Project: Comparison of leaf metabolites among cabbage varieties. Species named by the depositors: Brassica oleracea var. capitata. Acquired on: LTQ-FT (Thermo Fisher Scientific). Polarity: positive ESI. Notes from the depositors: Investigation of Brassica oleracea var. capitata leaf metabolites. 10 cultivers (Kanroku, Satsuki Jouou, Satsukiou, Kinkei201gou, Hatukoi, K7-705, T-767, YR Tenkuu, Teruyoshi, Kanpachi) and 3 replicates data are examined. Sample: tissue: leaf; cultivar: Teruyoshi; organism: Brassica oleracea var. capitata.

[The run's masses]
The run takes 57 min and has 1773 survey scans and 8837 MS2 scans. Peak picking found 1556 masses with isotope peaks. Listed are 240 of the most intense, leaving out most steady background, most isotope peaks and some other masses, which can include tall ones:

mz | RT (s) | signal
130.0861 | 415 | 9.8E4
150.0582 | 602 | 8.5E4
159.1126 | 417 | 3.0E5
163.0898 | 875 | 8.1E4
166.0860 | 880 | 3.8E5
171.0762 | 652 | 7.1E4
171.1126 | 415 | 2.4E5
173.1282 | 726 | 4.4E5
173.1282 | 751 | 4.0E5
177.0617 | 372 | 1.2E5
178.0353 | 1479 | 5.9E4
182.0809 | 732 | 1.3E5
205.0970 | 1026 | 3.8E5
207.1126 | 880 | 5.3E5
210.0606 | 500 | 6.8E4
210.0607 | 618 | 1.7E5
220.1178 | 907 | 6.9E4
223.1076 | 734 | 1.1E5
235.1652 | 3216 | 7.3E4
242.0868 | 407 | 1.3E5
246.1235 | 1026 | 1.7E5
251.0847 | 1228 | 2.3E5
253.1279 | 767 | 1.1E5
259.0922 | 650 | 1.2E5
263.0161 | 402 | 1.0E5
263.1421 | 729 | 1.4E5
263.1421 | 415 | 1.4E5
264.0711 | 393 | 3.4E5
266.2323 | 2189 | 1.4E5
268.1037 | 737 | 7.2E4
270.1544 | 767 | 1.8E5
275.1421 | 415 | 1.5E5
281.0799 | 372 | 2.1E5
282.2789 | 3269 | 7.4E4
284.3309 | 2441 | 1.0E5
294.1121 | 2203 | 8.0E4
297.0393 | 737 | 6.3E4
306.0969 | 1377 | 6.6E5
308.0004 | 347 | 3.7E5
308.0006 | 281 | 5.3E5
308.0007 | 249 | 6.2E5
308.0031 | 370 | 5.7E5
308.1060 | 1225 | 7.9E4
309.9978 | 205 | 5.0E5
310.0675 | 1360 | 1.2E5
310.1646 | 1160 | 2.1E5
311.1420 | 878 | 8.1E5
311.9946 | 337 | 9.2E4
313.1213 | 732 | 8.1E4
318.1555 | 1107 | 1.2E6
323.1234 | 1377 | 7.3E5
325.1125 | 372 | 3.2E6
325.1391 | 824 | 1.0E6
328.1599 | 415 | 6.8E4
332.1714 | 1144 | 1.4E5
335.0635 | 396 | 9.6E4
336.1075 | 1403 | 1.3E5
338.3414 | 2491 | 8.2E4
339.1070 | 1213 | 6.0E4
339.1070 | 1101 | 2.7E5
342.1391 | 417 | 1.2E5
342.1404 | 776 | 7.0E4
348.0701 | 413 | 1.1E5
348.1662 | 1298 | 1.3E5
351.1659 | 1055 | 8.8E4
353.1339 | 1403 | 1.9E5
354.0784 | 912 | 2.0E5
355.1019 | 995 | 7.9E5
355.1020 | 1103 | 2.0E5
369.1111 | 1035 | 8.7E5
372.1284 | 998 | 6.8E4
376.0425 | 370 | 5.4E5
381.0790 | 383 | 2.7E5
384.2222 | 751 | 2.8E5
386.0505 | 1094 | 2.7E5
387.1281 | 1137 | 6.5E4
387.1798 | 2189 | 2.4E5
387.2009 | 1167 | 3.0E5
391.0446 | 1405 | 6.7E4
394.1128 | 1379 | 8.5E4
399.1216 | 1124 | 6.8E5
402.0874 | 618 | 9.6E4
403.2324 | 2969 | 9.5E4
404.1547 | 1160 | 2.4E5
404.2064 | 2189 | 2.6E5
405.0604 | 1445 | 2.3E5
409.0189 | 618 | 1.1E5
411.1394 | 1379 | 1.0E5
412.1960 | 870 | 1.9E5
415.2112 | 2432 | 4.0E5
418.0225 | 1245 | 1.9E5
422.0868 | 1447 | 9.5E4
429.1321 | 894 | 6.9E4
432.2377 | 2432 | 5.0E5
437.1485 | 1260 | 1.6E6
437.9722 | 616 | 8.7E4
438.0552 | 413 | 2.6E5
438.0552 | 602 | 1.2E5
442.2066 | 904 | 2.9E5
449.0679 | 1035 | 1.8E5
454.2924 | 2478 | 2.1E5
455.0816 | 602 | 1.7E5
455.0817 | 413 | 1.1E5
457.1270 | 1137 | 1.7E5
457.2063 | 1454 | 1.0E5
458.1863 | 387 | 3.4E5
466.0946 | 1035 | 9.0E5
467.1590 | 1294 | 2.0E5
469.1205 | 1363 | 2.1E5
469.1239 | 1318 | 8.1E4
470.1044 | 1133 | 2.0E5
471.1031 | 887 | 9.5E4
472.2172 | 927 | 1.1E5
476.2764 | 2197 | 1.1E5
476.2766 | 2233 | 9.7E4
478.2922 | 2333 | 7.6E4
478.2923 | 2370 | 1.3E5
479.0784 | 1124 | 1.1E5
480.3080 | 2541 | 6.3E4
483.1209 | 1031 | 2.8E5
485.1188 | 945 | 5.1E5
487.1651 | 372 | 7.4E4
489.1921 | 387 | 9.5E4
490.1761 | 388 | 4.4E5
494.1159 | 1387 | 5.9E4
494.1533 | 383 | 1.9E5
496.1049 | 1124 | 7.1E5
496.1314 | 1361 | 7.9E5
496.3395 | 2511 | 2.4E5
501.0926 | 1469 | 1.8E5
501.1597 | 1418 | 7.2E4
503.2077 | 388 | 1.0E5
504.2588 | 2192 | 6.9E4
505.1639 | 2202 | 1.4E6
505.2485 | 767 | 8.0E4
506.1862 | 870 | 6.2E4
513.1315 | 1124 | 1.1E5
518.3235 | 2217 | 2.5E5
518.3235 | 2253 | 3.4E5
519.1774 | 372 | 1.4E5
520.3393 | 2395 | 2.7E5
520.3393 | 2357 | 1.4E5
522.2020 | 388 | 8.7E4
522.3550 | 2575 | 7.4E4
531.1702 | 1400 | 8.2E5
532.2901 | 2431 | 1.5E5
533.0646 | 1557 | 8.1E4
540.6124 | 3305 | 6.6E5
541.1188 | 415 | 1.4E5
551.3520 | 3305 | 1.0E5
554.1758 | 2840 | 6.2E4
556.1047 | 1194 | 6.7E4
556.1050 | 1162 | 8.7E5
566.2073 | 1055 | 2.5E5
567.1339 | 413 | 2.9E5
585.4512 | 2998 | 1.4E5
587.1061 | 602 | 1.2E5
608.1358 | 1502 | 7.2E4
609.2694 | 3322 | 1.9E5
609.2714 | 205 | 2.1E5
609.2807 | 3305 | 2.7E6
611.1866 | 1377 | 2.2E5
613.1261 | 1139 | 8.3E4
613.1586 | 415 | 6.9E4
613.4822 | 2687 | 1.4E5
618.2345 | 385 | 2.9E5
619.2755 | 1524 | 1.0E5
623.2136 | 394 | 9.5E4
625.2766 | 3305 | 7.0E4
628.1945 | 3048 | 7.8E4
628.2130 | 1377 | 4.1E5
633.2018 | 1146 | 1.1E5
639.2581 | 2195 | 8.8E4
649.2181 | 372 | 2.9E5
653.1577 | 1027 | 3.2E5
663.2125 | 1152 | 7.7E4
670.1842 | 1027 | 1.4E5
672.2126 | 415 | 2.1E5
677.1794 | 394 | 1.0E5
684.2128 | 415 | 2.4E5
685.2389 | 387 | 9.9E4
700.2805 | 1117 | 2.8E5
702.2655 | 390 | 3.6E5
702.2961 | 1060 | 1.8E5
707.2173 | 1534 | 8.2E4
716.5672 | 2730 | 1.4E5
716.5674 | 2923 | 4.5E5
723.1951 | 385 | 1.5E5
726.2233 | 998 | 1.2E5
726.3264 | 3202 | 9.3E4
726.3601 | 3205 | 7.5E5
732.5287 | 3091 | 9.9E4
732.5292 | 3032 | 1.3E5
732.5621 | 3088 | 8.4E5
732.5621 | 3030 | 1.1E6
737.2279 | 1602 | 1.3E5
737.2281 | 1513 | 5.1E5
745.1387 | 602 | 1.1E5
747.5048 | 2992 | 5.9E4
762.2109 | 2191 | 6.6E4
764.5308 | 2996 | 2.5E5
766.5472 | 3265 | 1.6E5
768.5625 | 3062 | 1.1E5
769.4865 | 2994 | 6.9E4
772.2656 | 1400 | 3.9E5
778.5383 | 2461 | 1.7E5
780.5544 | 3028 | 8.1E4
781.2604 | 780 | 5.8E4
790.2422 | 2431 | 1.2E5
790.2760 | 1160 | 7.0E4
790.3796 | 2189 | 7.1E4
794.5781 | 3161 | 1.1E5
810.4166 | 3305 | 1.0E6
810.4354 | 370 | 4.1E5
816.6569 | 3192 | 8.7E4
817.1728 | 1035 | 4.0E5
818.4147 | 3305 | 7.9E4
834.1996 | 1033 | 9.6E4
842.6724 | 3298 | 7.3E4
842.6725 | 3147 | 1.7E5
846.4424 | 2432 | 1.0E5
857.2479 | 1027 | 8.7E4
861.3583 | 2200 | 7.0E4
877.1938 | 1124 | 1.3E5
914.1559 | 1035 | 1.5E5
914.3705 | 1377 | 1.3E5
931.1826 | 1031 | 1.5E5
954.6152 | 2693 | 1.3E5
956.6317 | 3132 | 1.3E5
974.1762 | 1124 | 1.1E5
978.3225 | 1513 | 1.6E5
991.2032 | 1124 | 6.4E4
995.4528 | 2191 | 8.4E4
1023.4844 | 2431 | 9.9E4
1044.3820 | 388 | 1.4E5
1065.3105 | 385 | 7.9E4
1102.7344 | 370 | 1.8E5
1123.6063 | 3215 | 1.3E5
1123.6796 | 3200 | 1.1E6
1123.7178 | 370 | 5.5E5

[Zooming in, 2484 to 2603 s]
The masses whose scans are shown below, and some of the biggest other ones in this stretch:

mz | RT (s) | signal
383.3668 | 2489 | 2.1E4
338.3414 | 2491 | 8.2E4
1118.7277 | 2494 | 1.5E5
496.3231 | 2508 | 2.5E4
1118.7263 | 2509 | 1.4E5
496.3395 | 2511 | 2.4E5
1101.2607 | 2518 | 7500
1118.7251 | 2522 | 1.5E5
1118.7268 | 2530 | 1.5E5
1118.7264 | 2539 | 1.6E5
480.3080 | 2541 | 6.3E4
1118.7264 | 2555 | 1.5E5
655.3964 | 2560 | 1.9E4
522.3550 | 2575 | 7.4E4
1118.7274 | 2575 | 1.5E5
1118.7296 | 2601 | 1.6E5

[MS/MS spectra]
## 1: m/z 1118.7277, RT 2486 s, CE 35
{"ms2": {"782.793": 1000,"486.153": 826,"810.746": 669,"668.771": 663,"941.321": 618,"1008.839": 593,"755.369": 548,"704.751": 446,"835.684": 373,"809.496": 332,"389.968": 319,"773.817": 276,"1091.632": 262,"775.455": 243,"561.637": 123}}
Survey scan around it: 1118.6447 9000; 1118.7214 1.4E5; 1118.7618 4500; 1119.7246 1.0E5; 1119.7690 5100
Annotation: Best ion formula, uncertain: C60H96N9O11+. This ion alone may not settle the call. Some main peaks are unassigned, so the spectrum may be mixed.

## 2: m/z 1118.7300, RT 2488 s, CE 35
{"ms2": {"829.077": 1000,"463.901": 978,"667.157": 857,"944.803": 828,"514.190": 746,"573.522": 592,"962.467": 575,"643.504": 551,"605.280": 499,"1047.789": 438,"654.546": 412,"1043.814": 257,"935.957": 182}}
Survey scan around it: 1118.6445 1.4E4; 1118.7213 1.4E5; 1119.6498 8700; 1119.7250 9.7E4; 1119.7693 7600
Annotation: Best ion formula, uncertain: C60H96N9O11+. This ion alone may not settle the call. Some main peaks are unassigned, so the spectrum may be mixed.

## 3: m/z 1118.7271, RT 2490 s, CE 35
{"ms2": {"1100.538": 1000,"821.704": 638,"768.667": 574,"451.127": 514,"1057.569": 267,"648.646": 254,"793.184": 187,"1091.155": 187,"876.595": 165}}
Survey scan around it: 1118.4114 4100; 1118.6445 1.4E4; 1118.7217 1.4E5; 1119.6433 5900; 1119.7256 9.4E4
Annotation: Best ion formula, uncertain: C60H96N9O11+. This ion alone may not settle the call.

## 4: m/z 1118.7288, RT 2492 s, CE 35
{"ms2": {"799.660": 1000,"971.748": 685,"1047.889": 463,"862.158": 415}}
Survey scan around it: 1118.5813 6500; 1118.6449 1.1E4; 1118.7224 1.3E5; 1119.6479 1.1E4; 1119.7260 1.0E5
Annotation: Best ion formula, uncertain: C60H96N9O11+. This ion alone may not settle the call.
Fragment ions:
971.748 C57H95N8O5+

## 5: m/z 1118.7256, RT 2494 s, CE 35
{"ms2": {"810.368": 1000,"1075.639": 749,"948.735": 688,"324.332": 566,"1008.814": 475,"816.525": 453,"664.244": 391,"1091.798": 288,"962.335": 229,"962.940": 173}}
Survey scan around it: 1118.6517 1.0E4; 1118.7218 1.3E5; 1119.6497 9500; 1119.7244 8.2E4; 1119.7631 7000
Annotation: Best ion formula, uncertain: C60H96N9O11+. This ion alone may not settle the call. Some main peaks are unassigned, so the spectrum may be mixed.

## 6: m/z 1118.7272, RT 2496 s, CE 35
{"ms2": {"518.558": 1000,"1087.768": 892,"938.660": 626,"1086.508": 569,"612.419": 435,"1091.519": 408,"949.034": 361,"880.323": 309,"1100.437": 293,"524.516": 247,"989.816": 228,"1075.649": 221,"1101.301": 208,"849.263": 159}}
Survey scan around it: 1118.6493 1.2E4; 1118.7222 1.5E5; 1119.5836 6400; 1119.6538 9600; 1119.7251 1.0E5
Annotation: Best ion formula, uncertain: C60H96N9O11+. This ion alone may not settle the call. Some main peaks are unassigned, so the spectrum may be mixed.

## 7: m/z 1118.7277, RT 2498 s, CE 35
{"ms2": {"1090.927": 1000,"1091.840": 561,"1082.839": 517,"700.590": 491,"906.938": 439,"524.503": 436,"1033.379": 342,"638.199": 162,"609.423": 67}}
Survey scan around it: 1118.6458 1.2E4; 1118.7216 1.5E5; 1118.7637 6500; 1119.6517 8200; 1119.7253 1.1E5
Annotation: Best ion formula, uncertain: C60H96N9O11+. This ion alone may not settle the call. Some main peaks are unassigned, so the spectrum may be mixed.

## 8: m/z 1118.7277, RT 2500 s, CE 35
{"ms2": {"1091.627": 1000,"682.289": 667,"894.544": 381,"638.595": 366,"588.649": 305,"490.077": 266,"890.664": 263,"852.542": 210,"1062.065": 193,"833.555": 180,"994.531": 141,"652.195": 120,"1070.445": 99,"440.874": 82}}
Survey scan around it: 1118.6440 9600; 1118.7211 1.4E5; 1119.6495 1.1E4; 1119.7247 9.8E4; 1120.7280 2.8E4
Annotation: Best ion formula, uncertain: C60H96N9O11+. This ion alone may not settle the call.
Fragment ions:
652.195 C29H30N7O11+

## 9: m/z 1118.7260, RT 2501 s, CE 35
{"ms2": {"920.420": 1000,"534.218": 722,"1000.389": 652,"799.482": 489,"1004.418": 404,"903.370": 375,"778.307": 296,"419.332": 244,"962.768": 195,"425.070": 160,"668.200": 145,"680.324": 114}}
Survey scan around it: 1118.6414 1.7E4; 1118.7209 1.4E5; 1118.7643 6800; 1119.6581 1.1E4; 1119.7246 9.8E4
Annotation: Best ion formula, uncertain: C60H96N9O11+. This ion alone may not settle the call. Some main peaks are unassigned, so the spectrum may be mixed.

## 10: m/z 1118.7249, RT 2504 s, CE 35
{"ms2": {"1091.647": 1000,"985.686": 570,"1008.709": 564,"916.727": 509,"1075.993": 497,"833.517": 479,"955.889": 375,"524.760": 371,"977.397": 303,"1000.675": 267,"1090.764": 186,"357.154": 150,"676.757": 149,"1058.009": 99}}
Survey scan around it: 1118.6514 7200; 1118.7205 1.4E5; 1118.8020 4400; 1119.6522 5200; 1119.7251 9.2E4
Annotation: Best ion formula, uncertain: C60H96N9O11+. This ion alone may not settle the call. Some main peaks are unassigned, so the spectrum may be mixed.

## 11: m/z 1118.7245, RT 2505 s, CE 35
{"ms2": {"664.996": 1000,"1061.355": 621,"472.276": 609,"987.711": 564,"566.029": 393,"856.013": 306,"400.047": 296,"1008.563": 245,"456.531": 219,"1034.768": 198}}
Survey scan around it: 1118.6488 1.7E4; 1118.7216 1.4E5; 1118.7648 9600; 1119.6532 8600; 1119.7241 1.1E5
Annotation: Best ion formula, uncertain: C60H96N9O11+. This ion alone may not settle the call. Some main peaks are unassigned, so the spectrum may be mixed.

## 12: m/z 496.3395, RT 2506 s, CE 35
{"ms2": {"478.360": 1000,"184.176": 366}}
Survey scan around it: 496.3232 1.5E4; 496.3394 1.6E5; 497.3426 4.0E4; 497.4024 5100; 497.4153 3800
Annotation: Best ion formula, uncertain: C24H51NO7P+. A better scan would help confirm this. Some main peaks are unassigned, so the spectrum may be mixed.

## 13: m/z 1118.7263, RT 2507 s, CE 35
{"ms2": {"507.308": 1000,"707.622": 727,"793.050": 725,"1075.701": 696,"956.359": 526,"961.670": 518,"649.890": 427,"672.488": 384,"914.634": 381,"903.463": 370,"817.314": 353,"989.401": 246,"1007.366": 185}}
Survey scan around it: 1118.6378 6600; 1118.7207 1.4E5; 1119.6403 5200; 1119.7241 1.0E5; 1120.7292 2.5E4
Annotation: Best ion formula, uncertain: C60H96N9O11+. This ion alone may not settle the call.

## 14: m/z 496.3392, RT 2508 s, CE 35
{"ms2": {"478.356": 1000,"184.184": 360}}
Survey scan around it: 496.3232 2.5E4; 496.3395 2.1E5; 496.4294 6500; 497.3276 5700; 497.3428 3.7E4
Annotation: Best ion formula, uncertain: C24H51NO7P+. A better scan would help confirm this. Some main peaks are unassigned, so the spectrum may be mixed.

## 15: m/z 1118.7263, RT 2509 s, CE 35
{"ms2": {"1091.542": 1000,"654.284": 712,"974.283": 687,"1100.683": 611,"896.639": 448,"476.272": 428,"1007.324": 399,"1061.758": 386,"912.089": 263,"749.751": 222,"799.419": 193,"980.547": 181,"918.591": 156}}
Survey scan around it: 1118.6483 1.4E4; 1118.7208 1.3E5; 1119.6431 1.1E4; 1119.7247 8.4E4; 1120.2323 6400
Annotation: Best ion formula, uncertain: C60H96N9O11+. This ion alone may not settle the call. Some main peaks are unassigned, so the spectrum may be mixed.

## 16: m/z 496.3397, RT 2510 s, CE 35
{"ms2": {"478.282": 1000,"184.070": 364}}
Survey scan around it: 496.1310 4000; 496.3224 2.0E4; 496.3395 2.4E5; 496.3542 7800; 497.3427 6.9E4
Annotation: Best ion formula, uncertain: C24H51NO7P+. Some main peaks are unassigned, so the spectrum may be mixed.

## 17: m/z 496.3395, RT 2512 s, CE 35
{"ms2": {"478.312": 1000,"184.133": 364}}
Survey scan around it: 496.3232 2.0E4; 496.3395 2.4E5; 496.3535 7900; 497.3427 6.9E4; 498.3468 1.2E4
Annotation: Best ion formula, uncertain: C24H51NO7P+. A better scan would help confirm this. Some main peaks are unassigned, so the spectrum may be mixed.

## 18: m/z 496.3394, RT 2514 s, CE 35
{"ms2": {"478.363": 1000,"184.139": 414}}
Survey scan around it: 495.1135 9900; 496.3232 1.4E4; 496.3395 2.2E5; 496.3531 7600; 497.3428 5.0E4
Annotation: Best ion formula, uncertain: C24H51NO7P+. A better scan would help confirm this. Some main peaks are unassigned, so the spectrum may be mixed.

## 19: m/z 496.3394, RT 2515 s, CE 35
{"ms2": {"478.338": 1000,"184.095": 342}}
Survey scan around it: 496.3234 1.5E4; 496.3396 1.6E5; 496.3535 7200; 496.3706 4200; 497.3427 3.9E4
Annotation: Best ion formula, uncertain: C24H51NO7P+. A better scan would help confirm this. Some main peaks are unassigned, so the spectrum may be mixed.

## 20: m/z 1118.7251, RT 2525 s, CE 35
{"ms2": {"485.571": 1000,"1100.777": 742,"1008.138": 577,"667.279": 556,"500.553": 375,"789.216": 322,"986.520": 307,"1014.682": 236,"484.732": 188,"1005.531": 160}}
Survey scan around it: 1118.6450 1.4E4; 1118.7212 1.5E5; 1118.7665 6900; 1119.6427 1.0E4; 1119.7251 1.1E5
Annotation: Best ion formula, uncertain: C60H96N9O11+. This ion alone may not settle the call. Some main peaks are unassigned, so the spectrum may be mixed.

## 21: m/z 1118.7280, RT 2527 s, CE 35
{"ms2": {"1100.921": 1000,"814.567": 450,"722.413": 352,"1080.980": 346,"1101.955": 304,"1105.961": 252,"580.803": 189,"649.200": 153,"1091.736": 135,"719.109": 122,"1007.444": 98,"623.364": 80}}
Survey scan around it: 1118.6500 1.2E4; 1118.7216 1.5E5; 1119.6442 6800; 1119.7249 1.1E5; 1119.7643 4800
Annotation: Best ion formula, uncertain: C60H96N9O11+. This ion alone may not settle the call. Some main peaks are unassigned, so the spectrum may be mixed.

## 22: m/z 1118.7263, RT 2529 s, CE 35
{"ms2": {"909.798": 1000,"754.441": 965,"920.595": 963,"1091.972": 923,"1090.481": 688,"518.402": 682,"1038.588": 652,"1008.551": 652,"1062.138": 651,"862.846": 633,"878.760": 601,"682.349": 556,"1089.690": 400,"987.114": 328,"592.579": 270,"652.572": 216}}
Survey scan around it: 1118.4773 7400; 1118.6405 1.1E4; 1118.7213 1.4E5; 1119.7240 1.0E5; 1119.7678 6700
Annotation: Best ion formula, uncertain: C60H96N9O11+. This ion alone may not settle the call. Some main peaks are unassigned, so the spectrum may be mixed.

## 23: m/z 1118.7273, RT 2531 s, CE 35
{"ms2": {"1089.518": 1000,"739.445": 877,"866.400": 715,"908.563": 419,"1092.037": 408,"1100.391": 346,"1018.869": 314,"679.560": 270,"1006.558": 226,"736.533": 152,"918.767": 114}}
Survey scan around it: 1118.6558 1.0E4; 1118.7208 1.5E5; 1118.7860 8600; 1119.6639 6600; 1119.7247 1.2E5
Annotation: Best ion formula, uncertain: C60H96N9O11+. This ion alone may not settle the call. Some main peaks are unassigned, so the spectrum may be mixed.

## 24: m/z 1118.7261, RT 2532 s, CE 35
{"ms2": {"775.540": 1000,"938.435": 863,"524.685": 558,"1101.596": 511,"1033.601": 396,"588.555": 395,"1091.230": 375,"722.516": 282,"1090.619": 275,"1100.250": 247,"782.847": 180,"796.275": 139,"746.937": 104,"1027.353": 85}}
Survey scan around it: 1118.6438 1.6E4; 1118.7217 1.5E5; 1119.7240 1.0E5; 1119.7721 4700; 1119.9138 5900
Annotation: Best ion formula, uncertain: C60H96N9O11+. This ion alone may not settle the call. Some main peaks are unassigned, so the spectrum may be mixed.

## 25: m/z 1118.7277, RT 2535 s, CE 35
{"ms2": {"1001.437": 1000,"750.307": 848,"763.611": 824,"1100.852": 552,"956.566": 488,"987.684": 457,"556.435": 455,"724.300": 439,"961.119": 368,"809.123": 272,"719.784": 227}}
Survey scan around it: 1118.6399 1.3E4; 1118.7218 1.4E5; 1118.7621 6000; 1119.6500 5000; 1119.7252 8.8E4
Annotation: Best ion formula, uncertain: C60H96N9O11+. This ion alone may not settle the call.
Fragment ions:
750.307 C36H44N7O11+

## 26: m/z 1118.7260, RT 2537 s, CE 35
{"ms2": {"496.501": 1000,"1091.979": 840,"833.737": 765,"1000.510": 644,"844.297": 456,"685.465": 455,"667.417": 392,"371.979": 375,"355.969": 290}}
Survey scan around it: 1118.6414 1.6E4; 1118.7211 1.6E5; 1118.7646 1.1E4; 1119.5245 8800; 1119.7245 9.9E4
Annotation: Best ion formula, uncertain: C60H96N9O11+. This ion alone may not settle the call.

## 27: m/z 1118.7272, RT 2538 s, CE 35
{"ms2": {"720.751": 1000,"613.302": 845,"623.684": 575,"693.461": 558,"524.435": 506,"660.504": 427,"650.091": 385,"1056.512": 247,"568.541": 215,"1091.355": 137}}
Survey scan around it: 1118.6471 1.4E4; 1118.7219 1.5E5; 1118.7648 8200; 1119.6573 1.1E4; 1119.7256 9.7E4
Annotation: Best ion formula, uncertain: C60H96N9O11+. This ion alone may not settle the call. Some main peaks are unassigned, so the spectrum may be mixed.

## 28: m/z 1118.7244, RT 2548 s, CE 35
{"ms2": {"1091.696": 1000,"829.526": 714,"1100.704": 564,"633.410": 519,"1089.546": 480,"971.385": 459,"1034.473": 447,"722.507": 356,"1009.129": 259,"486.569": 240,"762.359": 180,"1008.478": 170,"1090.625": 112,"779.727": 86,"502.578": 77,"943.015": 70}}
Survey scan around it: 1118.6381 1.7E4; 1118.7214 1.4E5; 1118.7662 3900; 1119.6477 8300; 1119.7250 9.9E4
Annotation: Best ion formula, uncertain: C60H96N9O11+. This ion alone may not settle the call.
Fragment ions:
1100.704 C60H94N9O10+

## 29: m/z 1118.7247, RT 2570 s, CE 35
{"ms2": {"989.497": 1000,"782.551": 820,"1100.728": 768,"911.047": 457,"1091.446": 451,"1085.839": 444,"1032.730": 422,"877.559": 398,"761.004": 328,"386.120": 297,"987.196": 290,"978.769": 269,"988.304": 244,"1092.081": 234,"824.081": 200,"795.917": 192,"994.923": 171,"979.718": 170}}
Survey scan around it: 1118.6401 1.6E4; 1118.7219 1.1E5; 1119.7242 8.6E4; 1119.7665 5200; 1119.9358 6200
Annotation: Best ion formula, uncertain: C60H96N9O11+. This ion alone may not settle the call. Some main peaks are unassigned, so the spectrum may be mixed.

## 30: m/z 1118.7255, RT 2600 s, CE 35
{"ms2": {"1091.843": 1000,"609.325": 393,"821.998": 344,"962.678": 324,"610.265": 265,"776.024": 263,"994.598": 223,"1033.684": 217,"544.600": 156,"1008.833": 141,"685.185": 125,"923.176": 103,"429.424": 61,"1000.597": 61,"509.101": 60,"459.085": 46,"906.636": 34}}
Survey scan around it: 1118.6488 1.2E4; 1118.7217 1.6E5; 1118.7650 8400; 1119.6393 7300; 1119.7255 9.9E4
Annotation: Best ion formula, uncertain: C60H96N9O11+. This ion alone may not settle the call. Some main peaks are unassigned, so the spectrum may be mixed.

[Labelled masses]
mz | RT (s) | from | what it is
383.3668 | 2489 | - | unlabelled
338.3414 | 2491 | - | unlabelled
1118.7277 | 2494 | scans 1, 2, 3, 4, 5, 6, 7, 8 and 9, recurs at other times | tentatively C60H96N9O11+ (the spectrum may be mixed) (perhaps background, or a peak's tail)
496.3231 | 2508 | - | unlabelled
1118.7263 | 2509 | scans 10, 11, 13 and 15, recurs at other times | tentatively C60H96N9O11+ (the spectrum may be mixed) (perhaps background, or a peak's tail)
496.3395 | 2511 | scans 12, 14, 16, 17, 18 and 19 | tentatively C24H51NO7P+ (the spectrum may be mixed)
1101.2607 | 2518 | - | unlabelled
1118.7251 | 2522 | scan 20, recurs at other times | tentatively C60H96N9O11+ (the spectrum may be mixed) (perhaps background, or a peak's tail)
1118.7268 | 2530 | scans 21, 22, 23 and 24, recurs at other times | tentatively C60H96N9O11+ (the spectrum may be mixed) (perhaps background, or a peak's tail)
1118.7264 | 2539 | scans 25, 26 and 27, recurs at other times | tentatively C60H96N9O11+ (perhaps background, or a peak's tail)
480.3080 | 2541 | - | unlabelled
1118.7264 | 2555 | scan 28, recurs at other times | tentatively C60H96N9O11+ (perhaps background, or a peak's tail)
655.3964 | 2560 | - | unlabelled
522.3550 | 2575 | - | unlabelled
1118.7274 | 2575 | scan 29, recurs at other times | tentatively C60H96N9O11+ (the spectrum may be mixed) (perhaps background, or a peak's tail)
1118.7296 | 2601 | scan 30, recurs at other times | tentatively C60H96N9O11+ (the spectrum may be mixed) (perhaps background, or a peak's tail)